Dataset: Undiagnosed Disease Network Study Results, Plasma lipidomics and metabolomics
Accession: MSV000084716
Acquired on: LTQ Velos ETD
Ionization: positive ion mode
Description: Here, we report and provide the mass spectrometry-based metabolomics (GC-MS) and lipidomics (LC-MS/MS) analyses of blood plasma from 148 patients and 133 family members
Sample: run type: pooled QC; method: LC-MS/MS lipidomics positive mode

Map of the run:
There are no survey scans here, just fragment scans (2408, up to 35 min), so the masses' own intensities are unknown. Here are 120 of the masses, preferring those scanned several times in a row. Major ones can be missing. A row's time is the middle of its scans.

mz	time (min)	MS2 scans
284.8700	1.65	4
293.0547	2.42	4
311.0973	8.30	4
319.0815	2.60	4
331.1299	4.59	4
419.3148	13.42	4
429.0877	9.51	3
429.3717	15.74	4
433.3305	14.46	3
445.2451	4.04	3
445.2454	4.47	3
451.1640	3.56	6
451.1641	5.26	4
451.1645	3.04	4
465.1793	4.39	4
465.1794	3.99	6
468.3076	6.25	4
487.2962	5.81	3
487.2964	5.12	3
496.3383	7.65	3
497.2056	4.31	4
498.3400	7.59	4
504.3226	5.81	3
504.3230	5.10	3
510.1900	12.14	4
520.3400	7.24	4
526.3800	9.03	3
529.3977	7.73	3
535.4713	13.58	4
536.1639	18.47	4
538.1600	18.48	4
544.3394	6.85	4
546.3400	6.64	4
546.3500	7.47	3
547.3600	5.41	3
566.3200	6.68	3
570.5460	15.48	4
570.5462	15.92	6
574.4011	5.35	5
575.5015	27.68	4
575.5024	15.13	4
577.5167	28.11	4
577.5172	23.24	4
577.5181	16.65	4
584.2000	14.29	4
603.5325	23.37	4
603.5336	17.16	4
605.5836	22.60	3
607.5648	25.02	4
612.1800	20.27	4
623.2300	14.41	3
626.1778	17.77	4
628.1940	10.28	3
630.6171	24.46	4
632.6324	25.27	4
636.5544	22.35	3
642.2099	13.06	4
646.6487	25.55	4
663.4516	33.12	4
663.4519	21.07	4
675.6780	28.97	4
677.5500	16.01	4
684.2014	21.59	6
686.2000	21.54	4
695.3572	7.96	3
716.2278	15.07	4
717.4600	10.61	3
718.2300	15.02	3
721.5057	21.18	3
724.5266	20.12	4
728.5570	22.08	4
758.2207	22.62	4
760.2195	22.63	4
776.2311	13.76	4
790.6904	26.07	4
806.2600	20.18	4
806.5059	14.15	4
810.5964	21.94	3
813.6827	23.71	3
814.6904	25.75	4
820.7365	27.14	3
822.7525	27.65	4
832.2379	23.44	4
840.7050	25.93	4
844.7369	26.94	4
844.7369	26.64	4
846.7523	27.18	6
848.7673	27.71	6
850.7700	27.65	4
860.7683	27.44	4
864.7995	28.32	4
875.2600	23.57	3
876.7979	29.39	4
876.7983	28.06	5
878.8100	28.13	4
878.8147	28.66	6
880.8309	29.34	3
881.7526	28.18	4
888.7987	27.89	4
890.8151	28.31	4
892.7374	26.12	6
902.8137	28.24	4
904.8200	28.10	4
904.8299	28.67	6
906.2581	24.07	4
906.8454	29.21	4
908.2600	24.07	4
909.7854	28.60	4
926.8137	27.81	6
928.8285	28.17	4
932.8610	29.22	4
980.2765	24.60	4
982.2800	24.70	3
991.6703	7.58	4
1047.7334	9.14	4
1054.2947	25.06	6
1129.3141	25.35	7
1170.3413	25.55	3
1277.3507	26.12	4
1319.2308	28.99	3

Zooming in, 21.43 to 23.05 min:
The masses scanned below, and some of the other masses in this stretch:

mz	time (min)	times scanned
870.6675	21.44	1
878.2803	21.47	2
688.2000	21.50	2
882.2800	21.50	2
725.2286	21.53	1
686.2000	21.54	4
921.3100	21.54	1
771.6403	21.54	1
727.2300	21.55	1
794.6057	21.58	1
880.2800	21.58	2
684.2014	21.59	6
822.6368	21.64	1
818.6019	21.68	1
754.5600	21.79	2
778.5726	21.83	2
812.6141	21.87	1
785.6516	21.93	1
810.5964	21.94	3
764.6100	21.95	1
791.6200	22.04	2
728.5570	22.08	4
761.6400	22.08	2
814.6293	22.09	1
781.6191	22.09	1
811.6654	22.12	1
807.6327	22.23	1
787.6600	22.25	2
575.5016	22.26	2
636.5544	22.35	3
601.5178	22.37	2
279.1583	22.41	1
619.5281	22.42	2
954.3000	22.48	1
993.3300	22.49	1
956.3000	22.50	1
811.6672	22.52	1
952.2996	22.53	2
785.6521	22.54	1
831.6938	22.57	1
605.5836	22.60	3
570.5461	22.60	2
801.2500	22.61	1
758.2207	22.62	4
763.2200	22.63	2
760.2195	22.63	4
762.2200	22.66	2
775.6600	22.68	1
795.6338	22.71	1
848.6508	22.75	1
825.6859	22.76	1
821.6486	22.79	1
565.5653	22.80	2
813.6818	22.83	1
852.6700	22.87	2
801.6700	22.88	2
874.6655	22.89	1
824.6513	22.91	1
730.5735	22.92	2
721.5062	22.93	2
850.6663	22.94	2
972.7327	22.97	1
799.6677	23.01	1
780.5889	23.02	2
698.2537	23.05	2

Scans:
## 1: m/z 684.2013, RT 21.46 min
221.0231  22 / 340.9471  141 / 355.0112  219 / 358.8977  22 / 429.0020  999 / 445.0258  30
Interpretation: Likely siloxane background ion. A better scan would help confirm this.

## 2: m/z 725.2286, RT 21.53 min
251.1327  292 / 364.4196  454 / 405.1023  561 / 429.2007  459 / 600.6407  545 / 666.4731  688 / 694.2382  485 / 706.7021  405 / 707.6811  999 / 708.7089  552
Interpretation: Ion formula probably C33H41O18+. A better scan would help confirm this. Much of the strong signal is not assigned to this ion.

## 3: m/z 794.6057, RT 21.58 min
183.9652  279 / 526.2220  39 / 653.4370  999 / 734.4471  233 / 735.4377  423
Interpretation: Ion formula probably C46H85NO7P+. A better scan would help confirm this.

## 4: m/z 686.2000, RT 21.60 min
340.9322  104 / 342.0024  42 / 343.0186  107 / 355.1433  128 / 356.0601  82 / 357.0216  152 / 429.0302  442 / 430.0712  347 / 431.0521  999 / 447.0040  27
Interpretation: Likely siloxane background ion. A better scan would help confirm this.

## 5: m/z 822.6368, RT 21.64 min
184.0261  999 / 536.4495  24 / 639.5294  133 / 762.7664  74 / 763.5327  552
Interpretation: Ion formula probably C48H89NO7P+. A better scan would help confirm this. Much of the strong signal is not assigned to this ion.

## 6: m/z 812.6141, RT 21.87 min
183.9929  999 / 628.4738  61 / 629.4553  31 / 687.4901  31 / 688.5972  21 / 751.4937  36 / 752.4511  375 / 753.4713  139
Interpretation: Ion formula probably C46H87NO8P+. A better scan would help confirm this.

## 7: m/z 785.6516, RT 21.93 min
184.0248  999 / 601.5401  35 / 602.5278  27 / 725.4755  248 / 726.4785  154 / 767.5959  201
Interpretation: Ion formula probably C45H90N2O6P+.

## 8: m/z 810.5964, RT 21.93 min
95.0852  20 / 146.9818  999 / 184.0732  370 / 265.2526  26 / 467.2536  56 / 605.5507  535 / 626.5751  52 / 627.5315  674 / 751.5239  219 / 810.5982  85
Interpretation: The ion is C44H86NNaO8P+. A better scan would help confirm this.
Peaks: 146.9818 = C2H5NaO4P+; 467.2536 = C23H41NaO6P+; 605.5507 = C39H73O4+; 751.5239 = C41H77NaO8P+; 810.5982 = C44H86NNaO8P+ precursor

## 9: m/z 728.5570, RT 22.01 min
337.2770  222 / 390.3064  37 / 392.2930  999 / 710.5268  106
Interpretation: Likely formula C41H78NO7P ([M+H]+, ion C41H79NO7P+). Class: Glycerophospholipids. A better scan would help confirm this.
Peaks: 337.2770 = C24H35N+•; 710.5268 = C41H75O7P+•

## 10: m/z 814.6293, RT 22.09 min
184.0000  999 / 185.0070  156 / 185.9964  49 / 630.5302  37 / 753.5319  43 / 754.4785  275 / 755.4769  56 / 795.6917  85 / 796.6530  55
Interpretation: Likely formula C46H88NO8P ([M+H]+, ion C46H89NO8P+). Class: Glycerophospholipids. A better scan would help confirm this.
Peaks: 184.0000 = C3H7NO6P+

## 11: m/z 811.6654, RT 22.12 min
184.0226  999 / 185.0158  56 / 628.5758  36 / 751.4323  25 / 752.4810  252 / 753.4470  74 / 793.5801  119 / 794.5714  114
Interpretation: Ion formula probably C47H92N2O6P+. A better scan would help confirm this.

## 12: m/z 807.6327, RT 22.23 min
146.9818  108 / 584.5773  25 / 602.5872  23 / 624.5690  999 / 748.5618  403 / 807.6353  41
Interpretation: A weak lead: SM 40:2;O2, C45H89N2O6P, [M+Na]+.
Peaks: 146.9818 = C2H5NaO4P+; 748.5618 = C42H80NNaO6P+; 807.6353 = C45H89N2NaO6P+ precursor

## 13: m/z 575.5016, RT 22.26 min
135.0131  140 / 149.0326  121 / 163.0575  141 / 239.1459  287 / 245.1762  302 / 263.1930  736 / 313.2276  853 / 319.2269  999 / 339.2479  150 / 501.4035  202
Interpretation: The ion is C37H67O4+. A better scan would help confirm this. Much of the strong signal is not assigned to this ion.

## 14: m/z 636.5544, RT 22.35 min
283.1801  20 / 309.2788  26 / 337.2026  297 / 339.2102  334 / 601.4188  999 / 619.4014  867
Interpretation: Ion formula probably C39H74NO5+. A better scan would help confirm this. Much of the strong signal is not assigned to this ion.

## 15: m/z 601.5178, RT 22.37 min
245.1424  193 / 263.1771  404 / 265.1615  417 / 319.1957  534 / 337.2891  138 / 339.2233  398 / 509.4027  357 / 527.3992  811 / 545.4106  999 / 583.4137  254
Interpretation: Ion formula probably C39H69O4+. A better scan would help confirm this. Much of the strong signal is not assigned to this ion.

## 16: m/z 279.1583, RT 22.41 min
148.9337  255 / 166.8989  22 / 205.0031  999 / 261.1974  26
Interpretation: Ion formula probably C16H23O4+. Much of the strong signal is not assigned to this ion.

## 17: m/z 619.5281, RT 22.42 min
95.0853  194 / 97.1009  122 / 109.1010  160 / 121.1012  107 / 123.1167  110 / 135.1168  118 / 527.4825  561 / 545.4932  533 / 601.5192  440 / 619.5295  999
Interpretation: Likely formula C39H70O5 ([M+H]+, ion C39H71O5+).
Peaks: 95.0853 = C7H11+; 97.1009 = C7H13+; 109.1010 = C8H13+; 121.1012 = C9H13+; 123.1167 = C9H15+; 135.1168 = C10H15+; 527.4825 = C36H63O2+; 545.4932 = C36H65O3+; 601.5192 = C39H69O4+; 619.5295 = C39H71O5+ precursor

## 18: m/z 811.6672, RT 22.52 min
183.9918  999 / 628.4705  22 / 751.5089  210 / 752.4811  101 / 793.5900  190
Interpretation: A weak lead: SM 42:3;O2, C47H91N2O6P, [M+H]+. A better scan would help confirm this.
Peaks: 183.9918 = C7H5O4P+•

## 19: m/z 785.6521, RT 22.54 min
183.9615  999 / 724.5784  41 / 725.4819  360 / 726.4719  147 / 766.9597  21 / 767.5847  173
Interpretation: Ion formula probably C45H90N2O6P+. A better scan would help confirm this. Much of the strong signal is not assigned to this ion.

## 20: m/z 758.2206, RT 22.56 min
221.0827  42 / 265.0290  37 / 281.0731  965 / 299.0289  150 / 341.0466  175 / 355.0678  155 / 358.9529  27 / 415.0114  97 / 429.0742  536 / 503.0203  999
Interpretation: Likely siloxane background ion. A better scan would help confirm this.

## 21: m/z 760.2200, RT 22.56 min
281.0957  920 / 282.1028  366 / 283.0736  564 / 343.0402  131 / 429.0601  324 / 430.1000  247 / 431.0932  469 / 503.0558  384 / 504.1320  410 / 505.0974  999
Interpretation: Likely siloxane background ion. A better scan would help confirm this.

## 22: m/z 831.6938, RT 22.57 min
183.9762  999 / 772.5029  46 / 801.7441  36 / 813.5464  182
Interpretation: Ion formula probably C47H96N2O7P+. A better scan would help confirm this.

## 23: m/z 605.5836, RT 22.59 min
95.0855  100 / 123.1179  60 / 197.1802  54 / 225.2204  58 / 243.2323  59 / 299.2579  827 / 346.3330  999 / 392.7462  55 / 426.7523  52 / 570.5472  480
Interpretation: Neutral losses: H2O + NH3 to 570.5472. Low-mass fragments fit 95.0855 C7H11+.

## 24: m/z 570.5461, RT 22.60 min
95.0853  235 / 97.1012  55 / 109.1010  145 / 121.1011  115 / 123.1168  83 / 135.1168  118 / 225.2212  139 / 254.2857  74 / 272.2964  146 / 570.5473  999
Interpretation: Ion formula probably C35H72NO4+. A better scan would help confirm this.
Peaks: 95.0853 = C7H11+; 97.1012 = C7H13+; 109.1010 = C8H13+; 121.1011 = C9H13+; 123.1168 = C9H15+; 135.1168 = C10H15+; 225.2212 = C15H29O+; 570.5473 = C35H72NO4+ precursor

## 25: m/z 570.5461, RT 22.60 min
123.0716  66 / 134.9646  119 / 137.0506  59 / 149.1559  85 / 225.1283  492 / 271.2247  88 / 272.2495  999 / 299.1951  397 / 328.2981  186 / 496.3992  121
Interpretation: Ion formula probably C35H72NO4+. A better scan would help confirm this.
Peaks: 272.2495 = C20H32+•

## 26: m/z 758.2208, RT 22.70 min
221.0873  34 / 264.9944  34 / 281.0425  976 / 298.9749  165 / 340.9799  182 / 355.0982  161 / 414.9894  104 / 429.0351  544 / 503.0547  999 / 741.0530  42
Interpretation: Likely siloxane background ion. A better scan would help confirm this.

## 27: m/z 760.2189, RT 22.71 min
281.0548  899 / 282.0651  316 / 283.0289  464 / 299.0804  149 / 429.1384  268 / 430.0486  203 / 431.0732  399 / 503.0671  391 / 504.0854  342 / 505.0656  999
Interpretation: Likely siloxane background ion. A better scan would help confirm this.

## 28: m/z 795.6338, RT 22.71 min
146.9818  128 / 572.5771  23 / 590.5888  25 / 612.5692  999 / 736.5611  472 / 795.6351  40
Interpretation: Likely formula C44H89N2O6P ([M+Na]+, ion C44H89N2NaO6P+). Class: Sphingolipids.
Peaks: 146.9818 = C2H5NaO4P+; 736.5611 = C41H80NNaO6P+; 795.6351 = C44H89N2NaO6P+ precursor

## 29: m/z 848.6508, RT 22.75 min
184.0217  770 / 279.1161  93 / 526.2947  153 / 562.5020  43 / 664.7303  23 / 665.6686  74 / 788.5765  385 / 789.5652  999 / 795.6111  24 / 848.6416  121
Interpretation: Ion formula probably C50H91NO7P+. A better scan would help confirm this.

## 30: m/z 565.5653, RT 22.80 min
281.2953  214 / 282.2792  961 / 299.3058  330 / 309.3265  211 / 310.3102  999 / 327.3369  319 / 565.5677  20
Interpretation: Likely N-[2-(hexadecanoylamino)ethyl]octadecanamide, CCCCCCCCCCCCCCCCCC(=O)NCCNC(=O)CCCCCCCCCCCCCCC or a close isomer (C36H72N2O2, [M+H]+). Class: Fatty Acyls.
Peaks: 281.2953 = C18H37N2+; 282.2792 = C18H36NO+; 299.3058 = C18H39N2O+; 309.3265 = C20H41N2+; 310.3102 = C20H40NO+; 327.3369 = C20H43N2O+; 565.5677 = C36H73N2O2+ precursor

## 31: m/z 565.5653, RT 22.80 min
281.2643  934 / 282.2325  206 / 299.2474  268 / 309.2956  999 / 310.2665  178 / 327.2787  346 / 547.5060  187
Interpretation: The ion is C36H73N2O2+. A better scan would help confirm this. Much of the strong signal is not assigned to this ion.

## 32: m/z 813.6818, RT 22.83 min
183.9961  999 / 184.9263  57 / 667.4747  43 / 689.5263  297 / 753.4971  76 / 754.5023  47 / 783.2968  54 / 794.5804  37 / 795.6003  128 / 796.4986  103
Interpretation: Ion formula probably C47H94N2O6P+. A better scan would help confirm this.

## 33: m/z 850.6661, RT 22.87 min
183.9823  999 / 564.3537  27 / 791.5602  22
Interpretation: Ion formula probably C50H93NO7P+. A better scan would help confirm this. Much of the strong signal is not assigned to this ion.

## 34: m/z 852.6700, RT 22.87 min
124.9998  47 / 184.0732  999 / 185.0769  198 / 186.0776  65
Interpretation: Likely the lipid PC O-42:5 (C50H92NO7P, [M+H]+). The selected precursor is its M+2 isotope peak.

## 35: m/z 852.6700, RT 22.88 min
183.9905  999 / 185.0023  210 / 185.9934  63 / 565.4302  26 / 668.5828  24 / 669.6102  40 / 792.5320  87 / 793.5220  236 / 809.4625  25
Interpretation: Ion formula probably C50H93NO7P+. The selected precursor is its M+2 isotope peak.

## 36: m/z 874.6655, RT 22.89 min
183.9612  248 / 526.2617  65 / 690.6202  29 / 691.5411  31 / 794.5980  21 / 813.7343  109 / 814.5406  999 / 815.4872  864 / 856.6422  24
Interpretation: Ion formula probably C52H93NO7P+. A better scan would help confirm this. Much of the strong signal is not assigned to this ion.

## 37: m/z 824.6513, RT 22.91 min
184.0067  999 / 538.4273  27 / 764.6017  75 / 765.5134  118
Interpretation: Ion formula probably C48H91NO7P+.

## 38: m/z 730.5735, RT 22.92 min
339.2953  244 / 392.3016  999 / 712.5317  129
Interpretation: The ion is C41H81NO7P+.

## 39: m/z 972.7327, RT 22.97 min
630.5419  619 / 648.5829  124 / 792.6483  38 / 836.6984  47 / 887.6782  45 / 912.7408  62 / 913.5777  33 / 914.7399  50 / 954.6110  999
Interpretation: The ion is C54H102NO13+. A better scan would help confirm this. Much of the strong signal is not assigned to this ion.

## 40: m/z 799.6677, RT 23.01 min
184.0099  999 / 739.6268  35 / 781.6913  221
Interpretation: Ion formula probably C46H92N2O6P+. A better scan would help confirm this.

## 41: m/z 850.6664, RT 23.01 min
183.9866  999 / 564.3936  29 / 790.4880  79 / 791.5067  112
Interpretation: Ion formula probably C50H93NO7P+. A better scan would help confirm this.

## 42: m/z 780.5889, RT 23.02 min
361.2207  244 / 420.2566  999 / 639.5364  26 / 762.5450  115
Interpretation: A weak lead: PE 40:3, C45H84NO8P, [M+H-H2O]+. A better scan would help confirm this.

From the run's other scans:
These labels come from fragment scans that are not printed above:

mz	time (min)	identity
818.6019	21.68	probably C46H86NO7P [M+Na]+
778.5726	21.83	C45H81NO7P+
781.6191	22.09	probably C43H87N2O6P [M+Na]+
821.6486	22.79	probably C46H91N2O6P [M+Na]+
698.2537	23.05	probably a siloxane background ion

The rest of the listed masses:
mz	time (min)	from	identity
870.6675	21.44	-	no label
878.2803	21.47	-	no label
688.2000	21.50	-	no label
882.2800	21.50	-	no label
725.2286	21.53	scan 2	tentatively C33H41O18+ (the spectrum may be mixed)
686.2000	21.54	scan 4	probably a siloxane background ion
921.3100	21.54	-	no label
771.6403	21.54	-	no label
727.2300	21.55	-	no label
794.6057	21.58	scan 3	tentatively C46H85NO7P+
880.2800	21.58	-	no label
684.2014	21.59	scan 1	probably a siloxane background ion
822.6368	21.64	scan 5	tentatively C48H89NO7P+ (the spectrum may be mixed)
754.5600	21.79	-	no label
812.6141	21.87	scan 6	tentatively C46H87NO8P+
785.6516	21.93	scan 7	tentatively C45H90N2O6P+
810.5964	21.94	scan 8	probably C44H86NNaO8P+
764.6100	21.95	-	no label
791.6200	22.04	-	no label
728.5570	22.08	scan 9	probably C41H78NO7P [M+H]+
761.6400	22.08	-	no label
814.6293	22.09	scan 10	probably C46H88NO8P [M+H]+
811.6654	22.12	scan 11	tentatively C47H92N2O6P+
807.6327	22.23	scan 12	tentatively SM 40:2;O2, C45H89N2O6P [M+Na]+
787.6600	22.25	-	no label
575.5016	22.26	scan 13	probably C37H67O4+ (the spectrum may be mixed)
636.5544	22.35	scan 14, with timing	probably [M+NH4]+ of the molecule that gives 619.5281 (C39H70O5)
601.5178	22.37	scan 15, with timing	probably [M+H-H2O]+ of the molecule that gives 619.5281 (C39H70O5)
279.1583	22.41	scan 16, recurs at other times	tentatively C16H23O4+ (the spectrum may be mixed) (perhaps background, or a peak's tail)
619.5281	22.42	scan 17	probably C39H70O5 [M+H]+
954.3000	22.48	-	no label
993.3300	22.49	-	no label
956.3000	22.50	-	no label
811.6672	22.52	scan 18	tentatively SM 42:3;O2, C47H91N2O6P [M+H]+
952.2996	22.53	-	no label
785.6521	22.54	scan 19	tentatively C45H90N2O6P+ (the spectrum may be mixed)
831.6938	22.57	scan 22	tentatively C47H96N2O7P+
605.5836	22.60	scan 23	no label
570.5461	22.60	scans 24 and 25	tentatively C35H72NO4+
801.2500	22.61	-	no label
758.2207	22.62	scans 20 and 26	probably a siloxane background ion
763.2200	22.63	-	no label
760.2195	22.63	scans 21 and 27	probably a siloxane background ion
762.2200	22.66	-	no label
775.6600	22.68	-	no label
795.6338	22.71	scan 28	probably C44H89N2O6P [M+Na]+
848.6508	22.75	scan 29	tentatively C50H91NO7P+
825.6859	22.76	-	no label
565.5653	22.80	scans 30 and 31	likely N-[2-(hexadecanoylamino)ethyl]octadecanamide or an isomer, C36H72N2O2 [M+H]+, usually a lab contaminant
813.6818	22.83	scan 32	tentatively C47H94N2O6P+
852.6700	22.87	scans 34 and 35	perhaps an isotope peak of C50H93NO7P+
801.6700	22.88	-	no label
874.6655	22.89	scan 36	tentatively C52H93NO7P+ (the spectrum may be mixed)
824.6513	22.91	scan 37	tentatively C48H91NO7P+
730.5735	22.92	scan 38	probably C41H81NO7P+
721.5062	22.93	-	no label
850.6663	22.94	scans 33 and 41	tentatively C50H93NO7P+ (the spectrum may be mixed)
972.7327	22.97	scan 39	probably C54H102NO13+ (the spectrum may be mixed)
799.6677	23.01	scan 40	tentatively C46H92N2O6P+
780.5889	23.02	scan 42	tentatively PE 40:3, C45H84NO8P [M+H-H2O]+

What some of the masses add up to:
- At 22.42 min, 3 masses probably come from one molecule, C39H70O5: 619.5281 [M+H]+, 636.5544 [M+NH4]+ and 601.5178 [M+H-H2O]+.